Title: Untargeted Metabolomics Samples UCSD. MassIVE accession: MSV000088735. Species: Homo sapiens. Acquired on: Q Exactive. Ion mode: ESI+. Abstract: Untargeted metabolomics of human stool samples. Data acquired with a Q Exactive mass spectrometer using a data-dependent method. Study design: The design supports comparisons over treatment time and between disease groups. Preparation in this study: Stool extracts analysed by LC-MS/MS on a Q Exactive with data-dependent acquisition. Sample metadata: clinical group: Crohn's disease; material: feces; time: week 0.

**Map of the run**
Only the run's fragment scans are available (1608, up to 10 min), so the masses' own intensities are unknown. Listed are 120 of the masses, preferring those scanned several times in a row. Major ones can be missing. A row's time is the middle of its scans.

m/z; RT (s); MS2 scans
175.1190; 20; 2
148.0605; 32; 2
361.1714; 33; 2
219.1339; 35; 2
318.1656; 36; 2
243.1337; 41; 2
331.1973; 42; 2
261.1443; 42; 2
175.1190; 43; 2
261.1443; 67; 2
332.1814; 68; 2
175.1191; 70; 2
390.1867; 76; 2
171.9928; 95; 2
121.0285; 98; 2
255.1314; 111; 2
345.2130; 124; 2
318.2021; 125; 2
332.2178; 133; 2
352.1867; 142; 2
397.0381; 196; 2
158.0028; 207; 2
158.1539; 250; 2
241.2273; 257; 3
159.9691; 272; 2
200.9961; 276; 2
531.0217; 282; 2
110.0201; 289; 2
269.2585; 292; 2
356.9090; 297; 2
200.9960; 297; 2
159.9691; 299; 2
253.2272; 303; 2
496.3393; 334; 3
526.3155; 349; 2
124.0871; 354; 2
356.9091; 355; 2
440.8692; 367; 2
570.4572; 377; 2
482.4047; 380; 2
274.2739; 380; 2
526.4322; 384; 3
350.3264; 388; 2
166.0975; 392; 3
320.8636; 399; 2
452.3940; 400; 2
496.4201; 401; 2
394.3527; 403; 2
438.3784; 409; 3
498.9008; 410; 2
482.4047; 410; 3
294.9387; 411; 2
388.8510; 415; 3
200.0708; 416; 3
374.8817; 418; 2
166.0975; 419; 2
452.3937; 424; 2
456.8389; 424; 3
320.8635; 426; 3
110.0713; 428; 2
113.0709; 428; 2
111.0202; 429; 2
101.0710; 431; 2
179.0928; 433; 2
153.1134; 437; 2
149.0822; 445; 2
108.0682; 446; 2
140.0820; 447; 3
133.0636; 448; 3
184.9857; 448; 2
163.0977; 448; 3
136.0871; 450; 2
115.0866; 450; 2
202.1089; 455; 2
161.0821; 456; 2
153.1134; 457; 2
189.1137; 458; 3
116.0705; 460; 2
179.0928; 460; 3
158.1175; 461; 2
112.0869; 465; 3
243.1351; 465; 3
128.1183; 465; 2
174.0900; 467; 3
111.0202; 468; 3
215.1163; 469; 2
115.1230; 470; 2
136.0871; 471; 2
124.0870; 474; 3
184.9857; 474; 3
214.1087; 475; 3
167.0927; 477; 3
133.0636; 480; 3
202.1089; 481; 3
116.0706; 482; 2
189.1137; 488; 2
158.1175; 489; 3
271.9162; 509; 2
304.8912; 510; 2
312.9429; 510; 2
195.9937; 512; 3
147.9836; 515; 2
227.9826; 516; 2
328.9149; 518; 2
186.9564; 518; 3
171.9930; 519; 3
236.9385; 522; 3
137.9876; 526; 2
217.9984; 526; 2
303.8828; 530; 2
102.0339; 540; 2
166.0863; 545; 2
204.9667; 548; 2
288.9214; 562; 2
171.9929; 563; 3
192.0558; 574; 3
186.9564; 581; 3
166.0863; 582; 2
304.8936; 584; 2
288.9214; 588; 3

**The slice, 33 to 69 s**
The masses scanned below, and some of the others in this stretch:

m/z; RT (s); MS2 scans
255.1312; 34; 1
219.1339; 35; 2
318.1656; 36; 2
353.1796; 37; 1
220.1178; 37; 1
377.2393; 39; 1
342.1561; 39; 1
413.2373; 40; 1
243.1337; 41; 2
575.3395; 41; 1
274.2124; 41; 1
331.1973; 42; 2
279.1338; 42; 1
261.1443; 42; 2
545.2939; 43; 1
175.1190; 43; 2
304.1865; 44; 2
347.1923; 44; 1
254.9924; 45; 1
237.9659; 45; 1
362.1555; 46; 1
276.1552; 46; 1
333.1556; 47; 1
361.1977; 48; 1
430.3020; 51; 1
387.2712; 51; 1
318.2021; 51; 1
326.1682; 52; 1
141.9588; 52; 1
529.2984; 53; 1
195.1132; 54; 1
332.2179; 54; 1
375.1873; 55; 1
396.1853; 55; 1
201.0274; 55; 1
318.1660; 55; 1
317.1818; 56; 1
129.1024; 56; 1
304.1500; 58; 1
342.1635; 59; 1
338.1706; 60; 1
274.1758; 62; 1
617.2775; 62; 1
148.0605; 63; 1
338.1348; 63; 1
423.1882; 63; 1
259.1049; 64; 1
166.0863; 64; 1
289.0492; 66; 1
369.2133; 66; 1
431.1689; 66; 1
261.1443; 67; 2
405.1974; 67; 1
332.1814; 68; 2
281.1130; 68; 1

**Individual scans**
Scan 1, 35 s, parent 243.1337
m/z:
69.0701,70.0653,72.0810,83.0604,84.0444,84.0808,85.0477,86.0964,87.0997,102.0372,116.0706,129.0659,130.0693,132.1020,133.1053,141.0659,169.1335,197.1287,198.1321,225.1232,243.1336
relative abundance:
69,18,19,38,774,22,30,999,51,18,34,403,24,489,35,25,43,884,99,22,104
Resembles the [M+H]+ spectrum of Pyroglutamylvaline (CC(C)C(NC(=O)C1CCC(=O)N1)C(=O)O, m/z 229.1183); the precursor differs by +CH2. Ion C11H19N2O4+, neutral C11H18N2O4. Most simply one more CH2 (methylated form or homolog), position undetermined. The scaffold is a hypothesis.
Annotated peaks: 69.0701: C5H9+ | 70.0653: C4H8N+ | 72.0810: C4H10N+ | 84.0444: C4H6NO+ | 84.0808: C5H10N+ | 86.0964: C5H12N+ | 116.0706: C5H10NO2+ | 129.0659: C5H9N2O2+ | 132.1020: C6H14NO2+ | 169.1335: C9H17N2O+ | 197.1287: C10H17N2O2+ | 225.1232: C11H17N2O3+ | 243.1336: C11H19N2O4+ (precursor)

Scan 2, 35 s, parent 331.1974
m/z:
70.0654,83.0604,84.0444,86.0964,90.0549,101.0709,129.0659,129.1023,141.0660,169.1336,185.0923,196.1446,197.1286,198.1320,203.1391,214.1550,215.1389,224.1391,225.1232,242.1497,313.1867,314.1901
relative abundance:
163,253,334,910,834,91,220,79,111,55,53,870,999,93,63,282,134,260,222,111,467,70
C14H27N4O5+; most likely C14H26N4O5 as [M+H]+. No structure assigned.
Annotated peaks: 70.0654: C4H8N+ | 83.0604: C4H7N2+ | 84.0444: C4H6NO+ | 86.0964: C5H12N+ | 90.0549: C3H8NO2+ | 101.0709: C4H9N2O+ | 129.0659: C5H9N2O2+ | 129.1023: C6H13N2O+ | 141.0660: C6H9N2O2+ | 169.1336: C9H17N2O+ | 185.0923: C8H13N2O3+ | 196.1446: C10H18N3O+ | 197.1286: C10H17N2O2+ | 203.1391: C9H19N2O3+ | 214.1550: C10H20N3O2+ | 215.1389: C10H19N2O3+ | 224.1391: C11H18N3O2+ | 225.1232: C11H17N2O3+ | 242.1497: C11H20N3O3+ | 313.1867: C14H25N4O4+
Candidates for C14H26N4O5 [M+H]+, with the chance of each: Gln-Leu-Ala, CC(C)CC(NC(=O)C(N)CCC(N)=O)C(=O)NC(C)C(=O)O: 0.19 | not listed: 0.81

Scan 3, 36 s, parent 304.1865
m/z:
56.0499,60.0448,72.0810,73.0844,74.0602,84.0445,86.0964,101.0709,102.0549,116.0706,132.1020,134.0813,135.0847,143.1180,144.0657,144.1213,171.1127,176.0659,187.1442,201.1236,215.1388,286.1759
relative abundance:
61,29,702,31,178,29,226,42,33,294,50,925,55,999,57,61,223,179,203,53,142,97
C13H26N3O5+; most likely C13H25N3O5 as [M+H]+. No structure assigned.
Annotated peaks: 56.0499: C3H6N+ | 72.0810: C4H10N+ | 74.0602: C3H8NO+ | 86.0964: C5H12N+ | 101.0709: C4H9N2O+ | 116.0706: C5H10NO2+ | 132.1020: C6H14NO2+ | 134.0813: C5H12NO3+ | 143.1180: C7H15N2O+ | 144.0657: C6H10NO3+ | 171.1127: C8H15N2O2+ | 176.0659: C5H10N3O4+ | 187.1442: C9H19N2O2+ | 201.1236: C9H17N2O3+ | 215.1388: C10H19N2O3+ | 286.1759: C13H24N3O4+

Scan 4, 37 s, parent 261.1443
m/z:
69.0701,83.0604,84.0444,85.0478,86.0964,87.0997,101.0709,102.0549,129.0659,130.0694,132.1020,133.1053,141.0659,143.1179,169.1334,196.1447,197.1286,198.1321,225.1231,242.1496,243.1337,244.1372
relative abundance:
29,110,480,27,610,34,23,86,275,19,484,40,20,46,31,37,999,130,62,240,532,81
C11H21N2O5+; most likely C11H20N2O5 as [M+H]+. No structure assigned. Likely class: Carboxylic acids and derivatives.
Annotated peaks: 83.0604: C4H7N2+ | 84.0444: C4H6NO+ | 86.0964: C5H12N+ | 102.0549: C4H8NO2+ | 129.0659: C5H9N2O2+ | 132.1020: C6H14NO2+ | 143.1179: C7H15N2O+ | 197.1286: C10H17N2O2+ | 225.1231: C11H17N2O3+ | 243.1337: C11H19N2O4+
Candidates for C11H20N2O5 [M+H]+, with the chance of each: glutamylisoleucine, CCC(C)C(NC(=O)C(N)CCC(=O)O)C(=O)O: 0.43 | Glu-Leu, CC(C)CC(NC(=O)C(N)CCC(=O)O)C(=O)O: 0.03 | gamma-Glu-Ile, CCC(C)C(NC(=O)CCC(N)C(=O)O)C(=O)O: 0.03 | not listed: 0.51

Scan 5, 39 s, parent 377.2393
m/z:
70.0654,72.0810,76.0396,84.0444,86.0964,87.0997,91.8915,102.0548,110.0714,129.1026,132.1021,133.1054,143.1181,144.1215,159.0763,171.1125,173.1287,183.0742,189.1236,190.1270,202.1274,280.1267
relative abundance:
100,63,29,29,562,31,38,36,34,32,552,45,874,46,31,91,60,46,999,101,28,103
Ion formula C16H33N4O6+; adduct and structure open. Likely class: Carboxylic acids and derivatives.
Annotated peaks: 70.0654: C4H8N+ | 72.0810: C4H10N+ | 86.0964: C5H12N+ | 132.1021: C6H14NO2+ | 143.1181: C7H15N2O+ | 171.1125: C8H15N2O2+ | 173.1287: C8H17N2O2+ | 189.1236: C8H17N2O3+

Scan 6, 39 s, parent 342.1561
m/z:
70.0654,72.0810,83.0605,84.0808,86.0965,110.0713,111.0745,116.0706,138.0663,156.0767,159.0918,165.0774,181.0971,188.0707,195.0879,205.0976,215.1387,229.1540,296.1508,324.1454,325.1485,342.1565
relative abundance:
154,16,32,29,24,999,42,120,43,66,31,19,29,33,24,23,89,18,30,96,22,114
Ion formula C17H20N5O3+; adduct and structure open. Likely class: Carboxylic acids and derivatives.
Annotated peaks: 70.0654: C4H8N+ | 110.0713: C5H8N3+ | 116.0706: C5H10NO2+ | 138.0663: C6H8N3O+ | 156.0767: C6H10N3O2+ | 324.1454: C17H18N5O2+ | 342.1565: C17H20N5O3+ (precursor)

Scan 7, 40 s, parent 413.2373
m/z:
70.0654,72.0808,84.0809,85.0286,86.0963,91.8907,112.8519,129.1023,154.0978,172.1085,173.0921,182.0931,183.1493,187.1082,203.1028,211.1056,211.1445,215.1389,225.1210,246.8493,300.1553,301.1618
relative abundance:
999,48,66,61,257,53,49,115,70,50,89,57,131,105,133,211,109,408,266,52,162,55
By mass alone: 173.0921 C7H13N2O3+, 172.1085 C7H14N3O2+, 154.0978 C7H12N3O+, 129.1023 C6H13N2O+, 86.0963 C5H12N+, 85.0286 C4H5O2+, 84.0809 C5H10N+, 70.0654 C4H8N+. Possible markers: 86.0963 (leucine or isoleucine immonium), 70.0654 (proline immonium). No confident formula. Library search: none.

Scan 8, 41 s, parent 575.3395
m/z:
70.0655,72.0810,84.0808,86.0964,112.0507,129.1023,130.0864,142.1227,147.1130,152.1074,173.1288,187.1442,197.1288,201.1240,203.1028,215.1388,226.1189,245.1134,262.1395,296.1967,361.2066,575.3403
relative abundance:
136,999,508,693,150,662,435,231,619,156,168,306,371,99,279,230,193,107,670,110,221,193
C25H47N6O9+; most likely C25H46N6O9 as [M+H]+. No structure assigned. Likely class: Polypeptides.
Annotated peaks: 70.0655: C4H8N+ | 72.0810: C4H10N+ | 84.0808: C5H10N+ | 86.0964: C5H12N+ | 112.0507: C4H6N3O+ | 129.1023: C6H13N2O+ | 130.0864: C6H12NO2+ | 142.1227: C8H16NO+ | 147.1130: C6H15N2O2+ | 152.1074: C9H14NO+ | 173.1288: C8H17N2O2+ | 187.1442: C9H19N2O2+ | 197.1288: C10H17N2O2+ | 201.1240: C9H17N2O3+ | 203.1028: C8H15N2O4+ | 215.1388: C10H19N2O3+ | 226.1189: C10H16N3O3+ | 245.1134: C10H17N2O5+ | 262.1395: C10H20N3O5+ | 296.1967: C15H26N3O3+ | 575.3403: C25H47N6O9+ (precursor)

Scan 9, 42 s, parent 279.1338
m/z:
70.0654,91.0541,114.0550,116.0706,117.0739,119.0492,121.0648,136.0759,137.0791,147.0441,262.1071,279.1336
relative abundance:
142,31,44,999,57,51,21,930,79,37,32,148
[M+H]+ of tyrosyl-proline (C14H18N2O4); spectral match. NC(Cc1ccc(O)cc1)C(=O)N1CCCC1C(=O)O. Class: Organic acids and derivatives / Carboxylic acids and derivatives.
Annotated peaks: 70.0654: C4H8N+ pyrrolinium (proline/pyrrolidine immonium) | 91.0541: C7H7+ benzyl/tropylium | 114.0550: C5H8NO2+ (*N1CCCC1C(=O)O) | 116.0706: C5H10NO2+ (*N1CCCC1C(=O)O) | 119.0492: C8H7O+ | 121.0648: C8H9O+ | 136.0759: C8H10NO+ tyrosine immonium | 147.0441: C9H7O2+ | 262.1071: C14H16NO4+ | 279.1336: C14H19N2O4+ (precursor)

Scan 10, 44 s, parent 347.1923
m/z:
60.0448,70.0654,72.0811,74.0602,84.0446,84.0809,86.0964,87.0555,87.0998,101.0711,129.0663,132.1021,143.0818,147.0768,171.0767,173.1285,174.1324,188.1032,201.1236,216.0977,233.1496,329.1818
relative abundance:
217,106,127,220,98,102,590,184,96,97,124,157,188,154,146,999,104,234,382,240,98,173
C14H27N4O6+; most likely C14H26N4O6 as [M+H]+. No structure assigned.
Annotated peaks: 60.0448: C2H6NO+ | 70.0654: C4H8N+ | 72.0811: C4H10N+ | 74.0602: C3H8NO+ | 84.0446: C4H6NO+ | 84.0809: C5H10N+ | 86.0964: C5H12N+ | 87.0555: C3H7N2O+ | 101.0711: C4H9N2O+ | 129.0663: C5H9N2O2+ | 132.1021: C6H14NO2+ | 143.0818: C6H11N2O2+ | 147.0768: C5H11N2O3+ | 171.0767: C7H11N2O3+ | 173.1285: C8H17N2O2+ | 188.1032: C7H14N3O3+ | 201.1236: C9H17N2O3+ | 216.0977: C8H14N3O4+ | 233.1496: C10H21N2O4+ | 329.1818: C14H25N4O5+

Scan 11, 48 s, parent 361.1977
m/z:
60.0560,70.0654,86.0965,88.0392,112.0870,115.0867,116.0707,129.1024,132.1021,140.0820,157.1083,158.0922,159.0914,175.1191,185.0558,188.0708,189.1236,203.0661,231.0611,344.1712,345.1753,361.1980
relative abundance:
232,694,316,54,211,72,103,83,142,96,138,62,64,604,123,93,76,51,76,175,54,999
C17H25N6O3+; most likely C17H24N6O3 as [M+H]+. No structure assigned. Likely class: Carboxylic acids and derivatives.
Annotated peaks: 70.0654: C4H8N+ | 86.0965: C5H12N+ | 88.0392: C3H6NO2+ | 112.0870: C5H10N3+ | 115.0867: C5H11N2O+ | 116.0707: C5H10NO2+ | 129.1024: C6H13N2O+ | 132.1021: C6H14NO2+ | 140.0820: C6H10N3O+ | 157.1083: C6H13N4O+ | 158.0922: C6H12N3O2+ | 159.0914: C10H11N2+ | 175.1191: C6H15N4O2+ | 188.0708: C11H10NO2+ | 189.1236: C8H17N2O3+ | 344.1712: C17H22N5O3+ | 361.1980: C17H25N6O3+ (precursor)
Candidates for C17H24N6O3 [M+H]+, with the chance of each: N=C(N)NCCCC(N)C(=O)NC(Cc1c[nH]c2ccccc12)C(=O)O: 0.19 | not listed: 0.81

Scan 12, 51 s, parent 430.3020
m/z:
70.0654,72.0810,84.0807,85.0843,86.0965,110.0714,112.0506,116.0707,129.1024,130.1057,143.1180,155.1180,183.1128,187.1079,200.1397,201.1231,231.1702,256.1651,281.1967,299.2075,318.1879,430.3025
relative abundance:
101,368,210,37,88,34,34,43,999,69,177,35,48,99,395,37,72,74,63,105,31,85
C20H40N5O5+; most likely C20H39N5O5 as [M+H]+. No structure assigned.
Annotated peaks: 70.0654: C4H8N+ | 72.0810: C4H10N+ | 84.0807: C5H10N+ | 86.0965: C5H12N+ | 116.0707: C5H10NO2+ | 129.1024: C6H13N2O+ | 143.1180: C7H15N2O+ | 183.1128: C9H15N2O2+ | 187.1079: C8H15N2O3+ | 200.1397: C9H18N3O2+ | 231.1702: C11H23N2O3+ | 256.1651: C12H22N3O3+ | 281.1967: C14H25N4O2+ | 299.2075: C14H27N4O3+ | 430.3025: C20H40N5O5+ (precursor)

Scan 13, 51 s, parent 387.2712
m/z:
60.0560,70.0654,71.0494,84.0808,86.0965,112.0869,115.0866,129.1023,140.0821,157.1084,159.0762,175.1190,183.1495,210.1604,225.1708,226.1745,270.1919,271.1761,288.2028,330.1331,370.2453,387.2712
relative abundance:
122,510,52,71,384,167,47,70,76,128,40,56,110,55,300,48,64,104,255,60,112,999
C17H35N6O4+; most likely C17H34N6O4 as [M+H]+. No structure assigned.
Annotated peaks: 70.0654: C4H8N+ | 71.0494: C4H7O+ | 84.0808: C5H10N+ | 86.0965: C5H12N+ | 112.0869: C5H10N3+ | 115.0866: C5H11N2O+ | 129.1023: C6H13N2O+ | 140.0821: C6H10N3O+ | 157.1084: C6H13N4O+ | 159.0762: C6H11N2O3+ | 175.1190: C6H15N4O2+ | 183.1495: C10H19N2O+ | 210.1604: C11H20N3O+ | 225.1708: C11H21N4O+ | 270.1919: C12H24N5O2+ | 271.1761: C12H23N4O3+ | 288.2028: C12H26N5O3+ | 370.2453: C17H32N5O4+ | 387.2712: C17H35N6O4+ (precursor)

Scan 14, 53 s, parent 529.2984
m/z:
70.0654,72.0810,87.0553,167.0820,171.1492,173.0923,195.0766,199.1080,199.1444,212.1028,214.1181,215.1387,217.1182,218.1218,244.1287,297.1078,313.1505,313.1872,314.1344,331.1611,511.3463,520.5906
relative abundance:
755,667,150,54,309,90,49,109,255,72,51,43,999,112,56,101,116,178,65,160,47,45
C23H41N6O8+; most likely C23H40N6O8 as [M+H]+. No structure assigned. Likely class: Polypeptides.
Annotated peaks: 70.0654: C4H8N+ | 72.0810: C4H10N+ | 87.0553: C3H7N2O+ | 167.0820: C8H11N2O2+ | 171.1492: C9H19N2O+ | 173.0923: C7H13N2O3+ | 195.0766: C9H11N2O3+ | 199.1080: C9H15N2O3+ | 199.1444: C10H19N2O2+ | 212.1028: C9H14N3O3+ | 214.1181: C9H16N3O3+ | 215.1387: C10H19N2O3+ | 217.1182: C9H17N2O4+ | 244.1287: C10H18N3O4+ | 297.1078: C13H17N2O6+ | 313.1505: C13H21N4O5+ | 313.1872: C14H25N4O4+ | 314.1344: C13H20N3O6+ | 331.1611: C13H23N4O6+
Candidates for C23H40N6O8 [M+H]+, with the chance of each: CC(C)C(N)C(=O)NC(C(=O)NC(CC(N)=O)C(=O)N1CCCC1C(=O)NC(C(=O)O)C(C)O)C(C)C (in silico): 0.17 | not listed: 0.83

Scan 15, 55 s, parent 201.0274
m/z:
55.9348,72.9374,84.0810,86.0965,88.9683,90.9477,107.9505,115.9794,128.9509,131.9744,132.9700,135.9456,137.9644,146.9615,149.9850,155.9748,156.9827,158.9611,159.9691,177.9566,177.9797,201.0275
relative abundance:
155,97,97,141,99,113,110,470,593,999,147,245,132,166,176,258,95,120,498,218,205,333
Reads as inorganic or metal-containing ion.

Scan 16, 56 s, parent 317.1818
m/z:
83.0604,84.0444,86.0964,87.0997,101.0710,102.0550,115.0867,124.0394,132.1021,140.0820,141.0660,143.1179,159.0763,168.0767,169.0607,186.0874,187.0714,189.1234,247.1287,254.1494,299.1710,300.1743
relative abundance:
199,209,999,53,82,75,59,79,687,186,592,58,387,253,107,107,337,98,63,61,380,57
Tentatively Gln-Gly-Leu, CC(C)CC(NC(=O)CNC(=O)C(N)CCC(N)=O)C(=O)O or a related isomer (C13H24N4O5, [M+H]+).
Annotated peaks: 83.0604: C4H7N2+ | 84.0444: C4H6NO+ | 86.0964: C5H12N+ | 101.0710: C4H9N2O+ | 102.0550: C4H8NO2+ | 115.0867: C5H11N2O+ | 124.0394: C6H6NO2+ | 132.1021: C6H14NO2+ | 140.0820: C6H10N3O+ | 141.0660: C6H9N2O2+ | 143.1179: C7H15N2O+ | 159.0763: C6H11N2O3+ | 168.0767: C7H10N3O2+ | 169.0607: C7H9N2O3+ | 186.0874: C7H12N3O3+ | 187.0714: C7H11N2O4+ | 189.1234: C8H17N2O3+ | 247.1287: C10H19N2O5+ | 254.1494: C12H20N3O3+ | 299.1710: C13H23N4O4+
Candidates for C13H24N4O5 [M+H]+, with the chance of each: Gln-Gly-Leu, CC(C)CC(NC(=O)CNC(=O)C(N)CCC(N)=O)C(=O)O: 0.23 | not listed: 0.77

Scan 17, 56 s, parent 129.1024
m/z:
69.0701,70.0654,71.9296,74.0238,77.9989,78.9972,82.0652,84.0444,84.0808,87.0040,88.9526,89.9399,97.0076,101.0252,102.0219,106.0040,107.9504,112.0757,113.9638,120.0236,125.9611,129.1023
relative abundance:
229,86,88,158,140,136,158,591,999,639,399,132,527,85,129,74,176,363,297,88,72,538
Ion formula C6H13N2O+; adduct and structure open. Possibly formed in the source.

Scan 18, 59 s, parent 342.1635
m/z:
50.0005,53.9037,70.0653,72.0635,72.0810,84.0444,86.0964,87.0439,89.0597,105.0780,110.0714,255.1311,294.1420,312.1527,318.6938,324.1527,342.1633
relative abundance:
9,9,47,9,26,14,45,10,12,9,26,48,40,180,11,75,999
C13H25N3NaO6+; most likely C13H25N3O6 as [M+Na]+. No structure assigned.
Annotated peaks: 50.0005: CHNNa+ | 70.0653: C4H8N+ | 72.0810: C4H10N+ | 84.0444: C4H6NO+ | 86.0964: C5H12N+ | 87.0439: C4H7O2+ | 89.0597: C4H9O2+ | 110.0714: C5H8N3+ | 255.1311: C10H20N2NaO4+ | 294.1420: C12H21N3NaO4+ | 312.1527: C12H23N3NaO5+ | 324.1527: C13H23N3NaO5+ | 342.1633: C13H25N3NaO6+ (precursor)

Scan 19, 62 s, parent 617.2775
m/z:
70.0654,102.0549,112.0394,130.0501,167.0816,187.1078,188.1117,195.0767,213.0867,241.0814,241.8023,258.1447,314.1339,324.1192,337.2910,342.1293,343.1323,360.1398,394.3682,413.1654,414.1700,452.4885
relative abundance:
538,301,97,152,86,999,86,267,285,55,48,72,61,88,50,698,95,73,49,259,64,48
C25H41N6O12+; most likely C25H40N6O12 as [M+H]+. No structure assigned. Likely class: Polypeptides.
Annotated peaks: 70.0654: C4H8N+ | 102.0549: C4H8NO2+ | 112.0394: C5H6NO2+ | 130.0501: C5H8NO3+ | 167.0816: C8H11N2O2+ | 187.1078: C8H15N2O3+ | 195.0767: C9H11N2O3+ | 213.0867: C9H13N2O4+ | 241.0814: C10H13N2O5+ | 258.1447: C11H20N3O4+ | 314.1339: C13H20N3O6+ | 324.1192: C14H18N3O6+ | 342.1293: C14H20N3O7+ | 360.1398: C14H22N3O8+
Candidates for C25H40N6O12 [M+H]+, with the chance of each: CC(=O)NC(CO)C(=O)NC(CCC(=O)O)C(=O)NC(C(=O)NC(C)C(=O)N1CCCC1C(=O)NC(C)C(=O)O)C(C)O (in silico): 0.12 | not listed: 0.88

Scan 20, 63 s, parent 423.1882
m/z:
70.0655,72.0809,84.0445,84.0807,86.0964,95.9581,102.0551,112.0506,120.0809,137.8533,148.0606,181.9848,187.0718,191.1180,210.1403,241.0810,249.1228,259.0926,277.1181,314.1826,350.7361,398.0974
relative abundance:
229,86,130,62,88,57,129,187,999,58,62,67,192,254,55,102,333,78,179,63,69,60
By mass alone: 148.0606 C5H10NO4+, 120.0809 C8H10N+, 112.0506 C4H6N3O+, 102.0551 C4H8NO2+, 86.0964 C5H12N+, 84.0807 C5H10N+, 84.0445 C4H6NO+, 72.0809 C4H10N+, 70.0655 C4H8N+. Possible markers: 120.0809 (phenylalanine immonium), 70.0655 (proline immonium). No confident formula. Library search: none.

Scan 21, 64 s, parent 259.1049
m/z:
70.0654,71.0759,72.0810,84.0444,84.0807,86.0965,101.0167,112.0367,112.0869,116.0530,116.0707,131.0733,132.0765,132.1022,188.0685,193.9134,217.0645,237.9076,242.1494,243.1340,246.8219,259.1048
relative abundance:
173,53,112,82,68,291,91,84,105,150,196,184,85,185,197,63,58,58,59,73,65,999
C12H16N2NaO3+; most likely C12H16N2O3 as [M+Na]+. No structure assigned. Likely class: Carboxylic acids and derivatives. This ion alone may not settle the call.
Annotated peaks: 70.0654: C4H8N+ | 72.0810: C4H10N+ | 84.0444: C4H6NO+ | 84.0807: C5H10N+ | 86.0965: C5H12N+ | 112.0367: C3H7NNaO2+ | 116.0707: C5H10NO2+ | 131.0733: C9H9N+• | 132.1022: C6H14NO2+ | 188.0685: C9H11NNaO2+ | 259.1048: C12H16N2NaO3+ (precursor)

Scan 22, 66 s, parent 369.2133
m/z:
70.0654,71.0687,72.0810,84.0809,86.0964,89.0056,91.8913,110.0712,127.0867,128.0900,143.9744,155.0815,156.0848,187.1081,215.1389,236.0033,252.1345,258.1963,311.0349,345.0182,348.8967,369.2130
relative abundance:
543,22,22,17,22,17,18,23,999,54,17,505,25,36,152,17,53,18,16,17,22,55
C17H29N4O5+; most likely C17H28N4O5 as [M+H]+. No structure assigned. Likely class: Polypeptides.
Annotated peaks: 70.0654: C4H8N+ | 127.0867: C6H11N2O+ | 155.0815: C7H11N2O2+ | 215.1389: C10H19N2O3+ | 252.1345: C12H18N3O3+ | 369.2130: C17H29N4O5+ (precursor)
Candidates for C17H28N4O5 [M+H]+, with the chance of each: CC(C)C(NC(=O)C1CCCN1C(=O)C1CCCN1C(=O)CN)C(=O)O (in silico): 0.22 | not listed: 0.78

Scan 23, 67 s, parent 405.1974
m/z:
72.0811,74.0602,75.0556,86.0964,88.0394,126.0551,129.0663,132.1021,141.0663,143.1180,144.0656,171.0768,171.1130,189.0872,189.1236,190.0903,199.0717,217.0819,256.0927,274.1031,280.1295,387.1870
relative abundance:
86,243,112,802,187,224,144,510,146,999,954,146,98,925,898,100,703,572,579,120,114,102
C16H29N4O8+; most likely C16H28N4O8 as [M+H]+. No structure assigned. Likely class: Polypeptides.
Annotated peaks: 72.0811: C4H10N+ | 74.0602: C3H8NO+ | 75.0556: C2H7N2O+ | 86.0964: C5H12N+ | 88.0394: C3H6NO2+ | 126.0551: C6H8NO2+ | 129.0663: C5H9N2O2+ | 132.1021: C6H14NO2+ | 141.0663: C6H9N2O2+ | 143.1180: C7H15N2O+ | 144.0656: C6H10NO3+ | 171.0768: C7H11N2O3+ | 171.1130: C8H15N2O2+ | 189.0872: C7H13N2O4+ | 189.1236: C8H17N2O3+ | 199.0717: C8H11N2O4+ | 217.0819: C8H13N2O5+ | 256.0927: C10H14N3O5+ | 274.1031: C10H16N3O6+ | 280.1295: C13H18N3O4+ | 387.1870: C16H27N4O7+

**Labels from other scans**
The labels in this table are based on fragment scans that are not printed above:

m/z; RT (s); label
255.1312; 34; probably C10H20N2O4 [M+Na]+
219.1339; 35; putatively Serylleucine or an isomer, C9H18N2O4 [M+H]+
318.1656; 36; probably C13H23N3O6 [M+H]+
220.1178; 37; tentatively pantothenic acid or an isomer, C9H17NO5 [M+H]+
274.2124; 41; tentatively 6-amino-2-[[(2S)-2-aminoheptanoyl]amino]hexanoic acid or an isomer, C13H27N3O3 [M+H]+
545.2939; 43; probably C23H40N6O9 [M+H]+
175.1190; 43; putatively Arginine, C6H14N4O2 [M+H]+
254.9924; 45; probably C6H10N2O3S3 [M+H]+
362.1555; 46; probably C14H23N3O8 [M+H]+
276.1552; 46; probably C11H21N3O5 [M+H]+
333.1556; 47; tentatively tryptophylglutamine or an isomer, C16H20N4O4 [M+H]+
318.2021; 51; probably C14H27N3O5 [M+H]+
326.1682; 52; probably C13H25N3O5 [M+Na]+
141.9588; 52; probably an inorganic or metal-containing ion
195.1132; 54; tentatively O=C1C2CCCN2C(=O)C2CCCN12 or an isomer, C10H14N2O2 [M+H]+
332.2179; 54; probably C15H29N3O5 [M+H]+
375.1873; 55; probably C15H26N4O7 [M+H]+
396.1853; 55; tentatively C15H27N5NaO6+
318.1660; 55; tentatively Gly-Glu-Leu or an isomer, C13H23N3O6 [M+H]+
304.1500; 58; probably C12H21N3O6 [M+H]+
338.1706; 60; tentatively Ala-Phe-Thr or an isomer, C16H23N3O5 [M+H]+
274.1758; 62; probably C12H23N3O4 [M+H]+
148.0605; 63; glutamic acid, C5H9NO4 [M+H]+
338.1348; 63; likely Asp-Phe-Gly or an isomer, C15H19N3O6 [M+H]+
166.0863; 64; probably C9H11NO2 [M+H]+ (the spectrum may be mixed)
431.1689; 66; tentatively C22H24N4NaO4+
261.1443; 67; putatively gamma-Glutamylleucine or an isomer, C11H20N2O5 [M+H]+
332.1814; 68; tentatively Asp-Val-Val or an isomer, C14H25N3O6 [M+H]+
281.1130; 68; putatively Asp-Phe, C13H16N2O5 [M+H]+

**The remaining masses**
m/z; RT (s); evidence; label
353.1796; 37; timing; probably [M+Na]+ of the molecule that gives 331.1973 (C14H26N4O5)
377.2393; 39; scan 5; C16H33N4O6+
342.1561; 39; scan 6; C17H20N5O3+
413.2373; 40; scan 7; no label
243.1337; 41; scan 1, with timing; probably [M+H-H2O]+ of the molecule that gives 261.1443 (C11H20N2O5)
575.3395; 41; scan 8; probably C25H46N6O9 [M+H]+
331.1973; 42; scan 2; probably C14H26N4O5 [M+H]+
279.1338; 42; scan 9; putatively tyrosyl-proline, C14H18N2O4 [M+H]+
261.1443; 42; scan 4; probably C11H20N2O5 [M+H]+
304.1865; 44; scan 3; probably C13H25N3O5 [M+H]+
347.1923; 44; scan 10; probably C14H26N4O6 [M+H]+
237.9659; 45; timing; probably [M+H-NH3]+ of the molecule that gives 254.9924 (C6H10N2O3S3)
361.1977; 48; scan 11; probably C17H24N6O3 [M+H]+
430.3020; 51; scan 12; probably C20H39N5O5 [M+H]+
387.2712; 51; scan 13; probably C17H34N6O4 [M+H]+
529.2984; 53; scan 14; probably C23H40N6O8 [M+H]+
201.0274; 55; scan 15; probably an inorganic or metal-containing ion
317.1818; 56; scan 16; tentatively Gln-Gly-Leu or an isomer, C13H24N4O5 [M+H]+
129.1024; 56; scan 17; probably C6H13N2O+
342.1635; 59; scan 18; probably C13H25N3O6 [M+Na]+
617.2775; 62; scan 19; probably C25H40N6O12 [M+H]+
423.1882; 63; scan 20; no label
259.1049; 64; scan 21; probably C12H16N2O3 [M+Na]+
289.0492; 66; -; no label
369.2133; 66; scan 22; probably C17H28N4O5 [M+H]+
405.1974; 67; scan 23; probably C16H28N4O8 [M+H]+

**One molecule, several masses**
- At 42 s, 2 masses probably come from one molecule, C14H26N4O5: 331.1973 [M+H]+ and 353.1796 [M+Na]+.
- At 42 s, 2 masses probably come from one molecule, C11H20N2O5: 261.1443 [M+H]+ and 243.1337 [M+H-H2O]+.
- At 45 s, 2 masses probably come from one molecule, C6H10N2O3S3: 254.9924 [M+H]+ and 237.9659 [M+H-NH3]+.